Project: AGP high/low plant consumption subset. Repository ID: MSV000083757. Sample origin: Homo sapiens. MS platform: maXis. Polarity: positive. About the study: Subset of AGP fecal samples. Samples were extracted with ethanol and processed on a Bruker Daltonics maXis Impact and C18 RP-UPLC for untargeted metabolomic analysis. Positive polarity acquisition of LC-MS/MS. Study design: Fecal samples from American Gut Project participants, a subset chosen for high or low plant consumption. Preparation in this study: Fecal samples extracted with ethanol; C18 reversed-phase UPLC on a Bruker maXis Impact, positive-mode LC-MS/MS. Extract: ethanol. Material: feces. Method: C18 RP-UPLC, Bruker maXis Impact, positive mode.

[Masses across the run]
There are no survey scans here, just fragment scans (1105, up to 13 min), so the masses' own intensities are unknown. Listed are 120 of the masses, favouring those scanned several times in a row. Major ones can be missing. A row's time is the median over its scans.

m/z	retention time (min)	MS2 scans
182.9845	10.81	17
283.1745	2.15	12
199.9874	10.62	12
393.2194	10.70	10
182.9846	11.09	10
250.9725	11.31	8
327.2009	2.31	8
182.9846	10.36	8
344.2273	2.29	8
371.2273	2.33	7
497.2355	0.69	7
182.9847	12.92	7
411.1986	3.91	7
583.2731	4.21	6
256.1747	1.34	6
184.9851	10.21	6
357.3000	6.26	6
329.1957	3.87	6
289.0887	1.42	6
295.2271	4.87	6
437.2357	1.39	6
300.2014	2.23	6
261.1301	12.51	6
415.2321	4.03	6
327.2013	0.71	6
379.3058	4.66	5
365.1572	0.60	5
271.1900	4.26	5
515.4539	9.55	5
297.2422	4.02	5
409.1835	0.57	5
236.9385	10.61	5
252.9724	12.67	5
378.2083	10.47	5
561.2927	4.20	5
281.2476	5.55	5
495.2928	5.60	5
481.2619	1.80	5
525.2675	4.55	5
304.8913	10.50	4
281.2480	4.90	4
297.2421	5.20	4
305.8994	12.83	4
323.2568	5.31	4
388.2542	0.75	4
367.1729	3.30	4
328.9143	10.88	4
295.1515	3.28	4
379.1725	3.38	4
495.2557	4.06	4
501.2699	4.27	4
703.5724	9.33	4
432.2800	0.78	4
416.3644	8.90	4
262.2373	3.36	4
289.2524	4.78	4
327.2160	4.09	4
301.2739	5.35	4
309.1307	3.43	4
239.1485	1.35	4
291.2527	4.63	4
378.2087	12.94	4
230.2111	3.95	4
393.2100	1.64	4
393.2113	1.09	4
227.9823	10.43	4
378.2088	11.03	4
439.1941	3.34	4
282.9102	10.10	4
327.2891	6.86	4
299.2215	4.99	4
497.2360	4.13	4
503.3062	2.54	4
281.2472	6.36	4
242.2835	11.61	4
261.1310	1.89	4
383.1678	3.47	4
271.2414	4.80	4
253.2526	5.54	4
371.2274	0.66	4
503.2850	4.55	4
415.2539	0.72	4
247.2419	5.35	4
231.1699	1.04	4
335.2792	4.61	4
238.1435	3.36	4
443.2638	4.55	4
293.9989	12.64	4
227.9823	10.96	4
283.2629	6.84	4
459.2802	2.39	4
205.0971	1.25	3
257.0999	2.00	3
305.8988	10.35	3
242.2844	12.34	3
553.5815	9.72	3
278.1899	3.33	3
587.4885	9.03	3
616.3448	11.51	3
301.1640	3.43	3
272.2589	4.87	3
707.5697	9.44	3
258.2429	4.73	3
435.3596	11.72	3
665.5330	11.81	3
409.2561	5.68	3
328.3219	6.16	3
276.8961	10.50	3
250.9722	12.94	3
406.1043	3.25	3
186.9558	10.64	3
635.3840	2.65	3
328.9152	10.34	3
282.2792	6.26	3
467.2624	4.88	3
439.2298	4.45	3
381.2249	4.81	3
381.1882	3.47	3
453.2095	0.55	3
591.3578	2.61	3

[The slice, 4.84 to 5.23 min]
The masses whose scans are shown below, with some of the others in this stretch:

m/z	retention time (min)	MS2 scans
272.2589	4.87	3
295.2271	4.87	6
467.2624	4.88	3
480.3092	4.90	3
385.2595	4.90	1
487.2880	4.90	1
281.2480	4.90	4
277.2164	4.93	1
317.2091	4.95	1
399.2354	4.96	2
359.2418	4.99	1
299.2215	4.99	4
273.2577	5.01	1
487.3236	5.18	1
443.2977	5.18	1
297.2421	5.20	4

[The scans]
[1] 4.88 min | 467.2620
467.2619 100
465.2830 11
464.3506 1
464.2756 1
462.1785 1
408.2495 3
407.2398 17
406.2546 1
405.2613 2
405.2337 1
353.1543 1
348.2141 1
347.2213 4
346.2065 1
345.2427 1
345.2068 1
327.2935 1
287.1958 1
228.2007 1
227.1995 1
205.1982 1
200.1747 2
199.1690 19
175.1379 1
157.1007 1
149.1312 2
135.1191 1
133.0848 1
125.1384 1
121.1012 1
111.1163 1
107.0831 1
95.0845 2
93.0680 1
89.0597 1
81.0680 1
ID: Neutral losses: C2H4O2 to 407.2398. Low-mass fragments fit 149.1312 C11H17+, 133.0848 C6H13O3+, 95.0845 C7H11+. Formula: undetermined. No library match.

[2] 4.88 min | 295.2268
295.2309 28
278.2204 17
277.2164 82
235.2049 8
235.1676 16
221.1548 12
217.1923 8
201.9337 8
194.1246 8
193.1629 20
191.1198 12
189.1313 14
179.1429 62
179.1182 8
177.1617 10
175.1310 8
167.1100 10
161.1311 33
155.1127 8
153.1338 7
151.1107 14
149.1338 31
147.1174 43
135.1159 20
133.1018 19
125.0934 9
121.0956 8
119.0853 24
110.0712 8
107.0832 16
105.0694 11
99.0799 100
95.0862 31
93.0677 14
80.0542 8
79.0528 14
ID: Composition C18H31O3+; not identified further. This scan alone may not settle the call.

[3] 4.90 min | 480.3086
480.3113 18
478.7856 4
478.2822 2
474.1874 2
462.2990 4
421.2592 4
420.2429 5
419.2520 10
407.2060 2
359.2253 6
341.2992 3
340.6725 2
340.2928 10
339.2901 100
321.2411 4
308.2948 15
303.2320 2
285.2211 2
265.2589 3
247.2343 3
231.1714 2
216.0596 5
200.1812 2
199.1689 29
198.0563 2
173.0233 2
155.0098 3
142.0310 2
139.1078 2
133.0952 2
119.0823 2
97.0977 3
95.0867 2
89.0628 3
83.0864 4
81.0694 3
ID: Composition C23H47NO7P+; not identified further. This scan alone may not settle the call.

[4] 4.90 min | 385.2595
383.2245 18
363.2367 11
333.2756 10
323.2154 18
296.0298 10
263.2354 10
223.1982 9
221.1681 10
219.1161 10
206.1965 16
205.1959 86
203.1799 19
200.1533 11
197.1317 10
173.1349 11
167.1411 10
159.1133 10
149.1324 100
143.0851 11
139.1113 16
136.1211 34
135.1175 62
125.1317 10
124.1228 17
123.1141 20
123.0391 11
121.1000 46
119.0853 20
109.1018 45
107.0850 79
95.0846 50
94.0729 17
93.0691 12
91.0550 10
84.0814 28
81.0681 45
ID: Neutral losses: C6H12O6 to 205.1959. Low-mass fragments fit 143.0851 C11H11+, 139.1113 C9H15O+, 125.1317 C9H17+, 121.1000 C9H13+, 107.0850 C8H11+, 95.0846 C7H11+, 93.0691 C7H9+. Formula: undetermined. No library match.

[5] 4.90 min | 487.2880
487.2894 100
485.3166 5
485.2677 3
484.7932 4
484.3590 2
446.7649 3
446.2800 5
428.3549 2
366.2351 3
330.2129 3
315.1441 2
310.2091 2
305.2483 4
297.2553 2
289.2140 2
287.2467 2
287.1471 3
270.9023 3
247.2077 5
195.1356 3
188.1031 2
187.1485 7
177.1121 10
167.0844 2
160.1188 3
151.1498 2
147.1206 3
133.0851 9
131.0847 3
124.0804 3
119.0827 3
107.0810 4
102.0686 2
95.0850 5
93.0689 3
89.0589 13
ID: Low-mass fragments fit 133.0851 C6H13O3+, 131.0847 C10H11+, 107.0810 C3H11N2O2+, 95.0850 C7H11+, 93.0689 C7H9+, 89.0589 C4H9O2+. Commonly read as 133.0851 (polyethylene glycol unit), 89.0589 (polyethylene glycol unit), though other structures fit. Formula: undetermined. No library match.

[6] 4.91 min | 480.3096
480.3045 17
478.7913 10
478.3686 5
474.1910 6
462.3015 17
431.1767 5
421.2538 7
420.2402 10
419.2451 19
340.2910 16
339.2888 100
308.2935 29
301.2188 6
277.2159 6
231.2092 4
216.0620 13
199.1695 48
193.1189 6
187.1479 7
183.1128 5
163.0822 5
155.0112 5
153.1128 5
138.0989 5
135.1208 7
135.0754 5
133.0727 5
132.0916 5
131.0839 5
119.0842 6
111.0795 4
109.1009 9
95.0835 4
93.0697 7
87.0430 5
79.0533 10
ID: [M+H]+ of LPE 18:1, C23H46NO7P (rule-based lipid annotation).
Peaks:
  m/z 79.0533 C6H7+
  m/z 87.0430 C4H7O2+
  m/z 93.0697 C7H9+
  m/z 109.1009 C8H13+
  m/z 111.0795 C7H11O+
  m/z 119.0842 C9H11+
  m/z 131.0839 C10H11+
  m/z 183.1128 C7H20O3P+
  m/z 187.1479 C14H19+
  m/z 216.0620 C5H15NO6P+
  m/z 231.2092 C17H27+
  m/z 308.2935 C20H38NO+ loss of C3H9O6P
  m/z 480.3045 C23H47NO7P+ (precursor)

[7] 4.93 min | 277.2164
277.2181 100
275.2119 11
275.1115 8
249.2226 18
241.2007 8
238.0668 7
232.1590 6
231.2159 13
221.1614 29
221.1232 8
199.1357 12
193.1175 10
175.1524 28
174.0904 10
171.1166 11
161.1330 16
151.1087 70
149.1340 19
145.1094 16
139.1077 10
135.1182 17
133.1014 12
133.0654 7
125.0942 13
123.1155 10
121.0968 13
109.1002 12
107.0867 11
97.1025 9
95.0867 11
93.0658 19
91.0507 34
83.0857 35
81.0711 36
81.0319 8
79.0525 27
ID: Low-mass fragments fit 109.1002 C8H13+. Formula: undetermined. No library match.

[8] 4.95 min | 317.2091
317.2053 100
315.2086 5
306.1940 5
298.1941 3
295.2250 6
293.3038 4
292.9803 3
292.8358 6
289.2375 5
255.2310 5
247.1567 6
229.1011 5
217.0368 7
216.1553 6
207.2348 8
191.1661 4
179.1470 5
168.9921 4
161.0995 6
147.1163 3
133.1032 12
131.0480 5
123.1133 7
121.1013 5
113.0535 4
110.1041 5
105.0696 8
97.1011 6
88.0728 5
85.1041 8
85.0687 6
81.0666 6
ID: Tentative composition C18H30NaO3+. Another ion of the same compound would help confirm this.

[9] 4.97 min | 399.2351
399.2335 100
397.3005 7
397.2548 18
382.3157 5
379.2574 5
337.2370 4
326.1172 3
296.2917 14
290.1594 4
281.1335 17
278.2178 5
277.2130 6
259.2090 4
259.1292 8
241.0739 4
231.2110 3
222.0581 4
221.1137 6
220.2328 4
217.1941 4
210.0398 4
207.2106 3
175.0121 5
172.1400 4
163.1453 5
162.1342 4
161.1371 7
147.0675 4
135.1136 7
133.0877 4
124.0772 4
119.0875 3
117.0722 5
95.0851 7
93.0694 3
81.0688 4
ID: Low-mass fragments fit 95.0851 C7H11+, 93.0694 C7H9+, 81.0688 C6H9+. Formula: undetermined. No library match.

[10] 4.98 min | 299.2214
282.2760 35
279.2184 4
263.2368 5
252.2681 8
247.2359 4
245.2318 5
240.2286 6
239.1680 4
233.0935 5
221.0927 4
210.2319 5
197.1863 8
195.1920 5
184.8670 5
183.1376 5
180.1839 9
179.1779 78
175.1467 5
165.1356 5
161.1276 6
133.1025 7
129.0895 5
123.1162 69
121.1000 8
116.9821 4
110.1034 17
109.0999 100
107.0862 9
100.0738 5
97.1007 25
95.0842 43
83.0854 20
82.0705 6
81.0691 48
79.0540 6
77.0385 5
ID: C17H31O4+; most likely C17H30O4 as [M+H]+. No structure assigned.
Peaks:
  m/z 77.0385 C6H5+
  m/z 79.0540 C6H7+
  m/z 81.0691 C6H9+
  m/z 83.0854 C6H11+
  m/z 95.0842 C7H11+
  m/z 97.1007 C7H13+
  m/z 109.0999 C8H13+ loss of C9H18O4
  m/z 121.1000 C9H13+ loss of C8H18O4
  m/z 123.1162 C9H15+ loss of C8H16O4
  m/z 129.0895 C7H13O2+ loss of C10H18O2
  m/z 179.1779 C13H23+ loss of C4H8O4
  m/z 183.1376 C11H19O2+ loss of C6H12O2

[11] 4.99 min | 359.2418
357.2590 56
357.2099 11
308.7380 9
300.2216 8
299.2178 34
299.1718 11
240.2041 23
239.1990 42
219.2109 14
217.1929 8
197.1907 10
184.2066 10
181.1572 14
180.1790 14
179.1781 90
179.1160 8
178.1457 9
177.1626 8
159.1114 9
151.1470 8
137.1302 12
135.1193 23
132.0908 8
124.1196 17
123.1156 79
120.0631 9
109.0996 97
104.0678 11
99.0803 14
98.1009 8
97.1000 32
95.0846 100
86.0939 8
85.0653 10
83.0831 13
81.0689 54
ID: C19H35O6+; most likely C19H34O6 as [M+H]+. No structure assigned. Another ion of the same compound would help confirm this.
Peaks:
  m/z 81.0689 C6H9+
  m/z 95.0846 C7H11+
  m/z 97.1000 C7H13+
  m/z 99.0803 C6H11O+
  m/z 109.0996 C8H13+
  m/z 123.1156 C9H15+
  m/z 151.1470 C11H19+
  m/z 177.1626 C13H21+ loss of C6H14O6
  m/z 179.1781 C13H23+ loss of C6H12O6
  m/z 181.1572 C12H21O+ loss of C7H14O5
  m/z 217.1929 C16H25+
  m/z 239.1990 C15H27O2+ loss of C4H8O4

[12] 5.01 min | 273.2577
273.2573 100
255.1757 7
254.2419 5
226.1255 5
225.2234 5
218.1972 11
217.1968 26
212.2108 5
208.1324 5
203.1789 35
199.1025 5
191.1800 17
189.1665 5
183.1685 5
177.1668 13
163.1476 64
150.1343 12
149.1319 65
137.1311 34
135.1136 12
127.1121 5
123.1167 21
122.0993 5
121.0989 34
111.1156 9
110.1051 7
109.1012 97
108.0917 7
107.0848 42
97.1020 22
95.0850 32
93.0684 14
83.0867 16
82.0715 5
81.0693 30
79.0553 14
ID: Composition C20H33+; not identified further.
Structure candidates, most likely first:
  Sandaracopimaradiene, C=CC1(C)C=C2CCC3C(C)(C)CCCC3(C)C2CC1 as [M+H]+, p=7%
  Sclareol, C=CC(C)(O)CCC1C(C)(O)CCC2C(C)(C)CCCC21C as [M+H-2H2O]+, p=5%
  not listed, p=88%
Peaks:
  m/z 81.0693 C6H9+ loss of C14H24
  m/z 93.0684 C7H9+ loss of C13H24
  m/z 95.0850 C7H11+ loss of C13H22
  m/z 107.0848 C8H11+ loss of C12H22
  m/z 109.1012 C8H13+ loss of C12H20
  m/z 111.1156 C8H15+ loss of C12H18
  m/z 123.1167 C9H15+ loss of C11H18
  m/z 137.1311 C10H17+ loss of C10H16
  m/z 149.1319 C11H17+ loss of C9H16
  m/z 163.1476 C12H19+ loss of C8H14
  m/z 203.1789 C15H23+ loss of C5H10
  m/z 273.2573 C20H33+ (precursor)

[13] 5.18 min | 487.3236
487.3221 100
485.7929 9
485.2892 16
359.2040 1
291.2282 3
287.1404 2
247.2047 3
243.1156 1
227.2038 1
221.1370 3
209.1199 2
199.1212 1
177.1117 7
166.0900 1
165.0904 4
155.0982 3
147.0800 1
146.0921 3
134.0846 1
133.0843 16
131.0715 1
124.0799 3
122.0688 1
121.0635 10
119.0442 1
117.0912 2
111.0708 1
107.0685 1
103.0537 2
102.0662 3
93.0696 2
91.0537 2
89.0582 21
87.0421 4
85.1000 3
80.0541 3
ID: Low-mass fragments fit 165.0904 C10H13O2+, 121.0635 C8H9O+, 103.0537 C8H7+, 93.0696 C7H9+, 91.0537 C7H7+. Formula: undetermined. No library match.

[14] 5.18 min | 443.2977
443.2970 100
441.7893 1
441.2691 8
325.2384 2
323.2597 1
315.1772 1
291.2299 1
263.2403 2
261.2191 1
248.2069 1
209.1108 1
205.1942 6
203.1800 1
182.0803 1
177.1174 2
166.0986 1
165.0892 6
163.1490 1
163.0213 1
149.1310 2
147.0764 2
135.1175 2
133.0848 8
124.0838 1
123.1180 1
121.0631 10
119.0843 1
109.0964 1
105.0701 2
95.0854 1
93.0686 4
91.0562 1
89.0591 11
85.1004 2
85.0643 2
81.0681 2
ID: Low-mass fragments fit 133.0848 C6H13O3+, 119.0843 C9H11+, 95.0854 C7H11+, 89.0591 C4H9O2+, 85.1004 C6H13+, 85.0643 C5H9O+. Commonly read as 133.0848 (polyethylene glycol unit), 89.0591 (polyethylene glycol unit), though other structures fit. Formula: undetermined. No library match.

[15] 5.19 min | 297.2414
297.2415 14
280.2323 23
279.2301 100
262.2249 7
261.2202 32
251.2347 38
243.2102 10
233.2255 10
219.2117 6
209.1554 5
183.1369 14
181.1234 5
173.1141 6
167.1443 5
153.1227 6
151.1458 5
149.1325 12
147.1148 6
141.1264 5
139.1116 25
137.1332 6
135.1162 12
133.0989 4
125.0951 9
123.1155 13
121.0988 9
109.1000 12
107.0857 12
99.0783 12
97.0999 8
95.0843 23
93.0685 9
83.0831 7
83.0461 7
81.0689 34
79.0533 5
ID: Composition C18H33O3+; not identified further.
Peaks:
  m/z 79.0533 C6H7+
  m/z 81.0689 C6H9+
  m/z 93.0685 C7H9+
  m/z 95.0843 C7H11+
  m/z 97.0999 C7H13+
  m/z 107.0857 C8H11+ loss of C10H22O3
  m/z 109.1000 C8H13+ loss of C10H20O3
  m/z 123.1155 C9H15+ loss of C9H18O3
  m/z 125.0951 C8H13O+ loss of C10H20O2
  m/z 135.1162 C10H15+ loss of C8H18O3
  m/z 139.1116 C9H15O+ loss of C9H18O2
  m/z 141.1264 C9H17O+ loss of C9H16O2
  m/z 149.1325 C11H17+ loss of C7H16O3
  m/z 183.1369 C11H19O2+ loss of C7H14O
  m/z 233.2255 C17H29+ loss of CH2O2 + H2O
  m/z 251.2347 C17H31O+ loss of CH2O2
  m/z 261.2202 C18H29O+ loss of 2 H2O
  m/z 279.2301 C18H31O2+ loss of H2O
  m/z 297.2415 C18H33O3+ (precursor)

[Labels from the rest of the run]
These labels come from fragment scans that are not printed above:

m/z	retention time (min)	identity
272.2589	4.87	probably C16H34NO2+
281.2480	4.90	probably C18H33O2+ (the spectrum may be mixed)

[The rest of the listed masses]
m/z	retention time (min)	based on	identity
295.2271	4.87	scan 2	probably C18H31O3+
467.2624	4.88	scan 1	unassigned
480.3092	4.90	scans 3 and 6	LPE 18:1, C23H46NO7P [M+H]+
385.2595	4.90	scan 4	unassigned
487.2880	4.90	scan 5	unassigned
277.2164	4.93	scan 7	unassigned
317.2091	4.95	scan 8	tentatively C18H30NaO3+
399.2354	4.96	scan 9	unassigned
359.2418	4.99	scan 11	probably C19H34O6 [M+H]+
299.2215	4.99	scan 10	probably C17H30O4 [M+H]+
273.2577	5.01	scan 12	C20H33+
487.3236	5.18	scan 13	unassigned
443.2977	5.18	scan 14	unassigned
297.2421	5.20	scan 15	C18H33O3+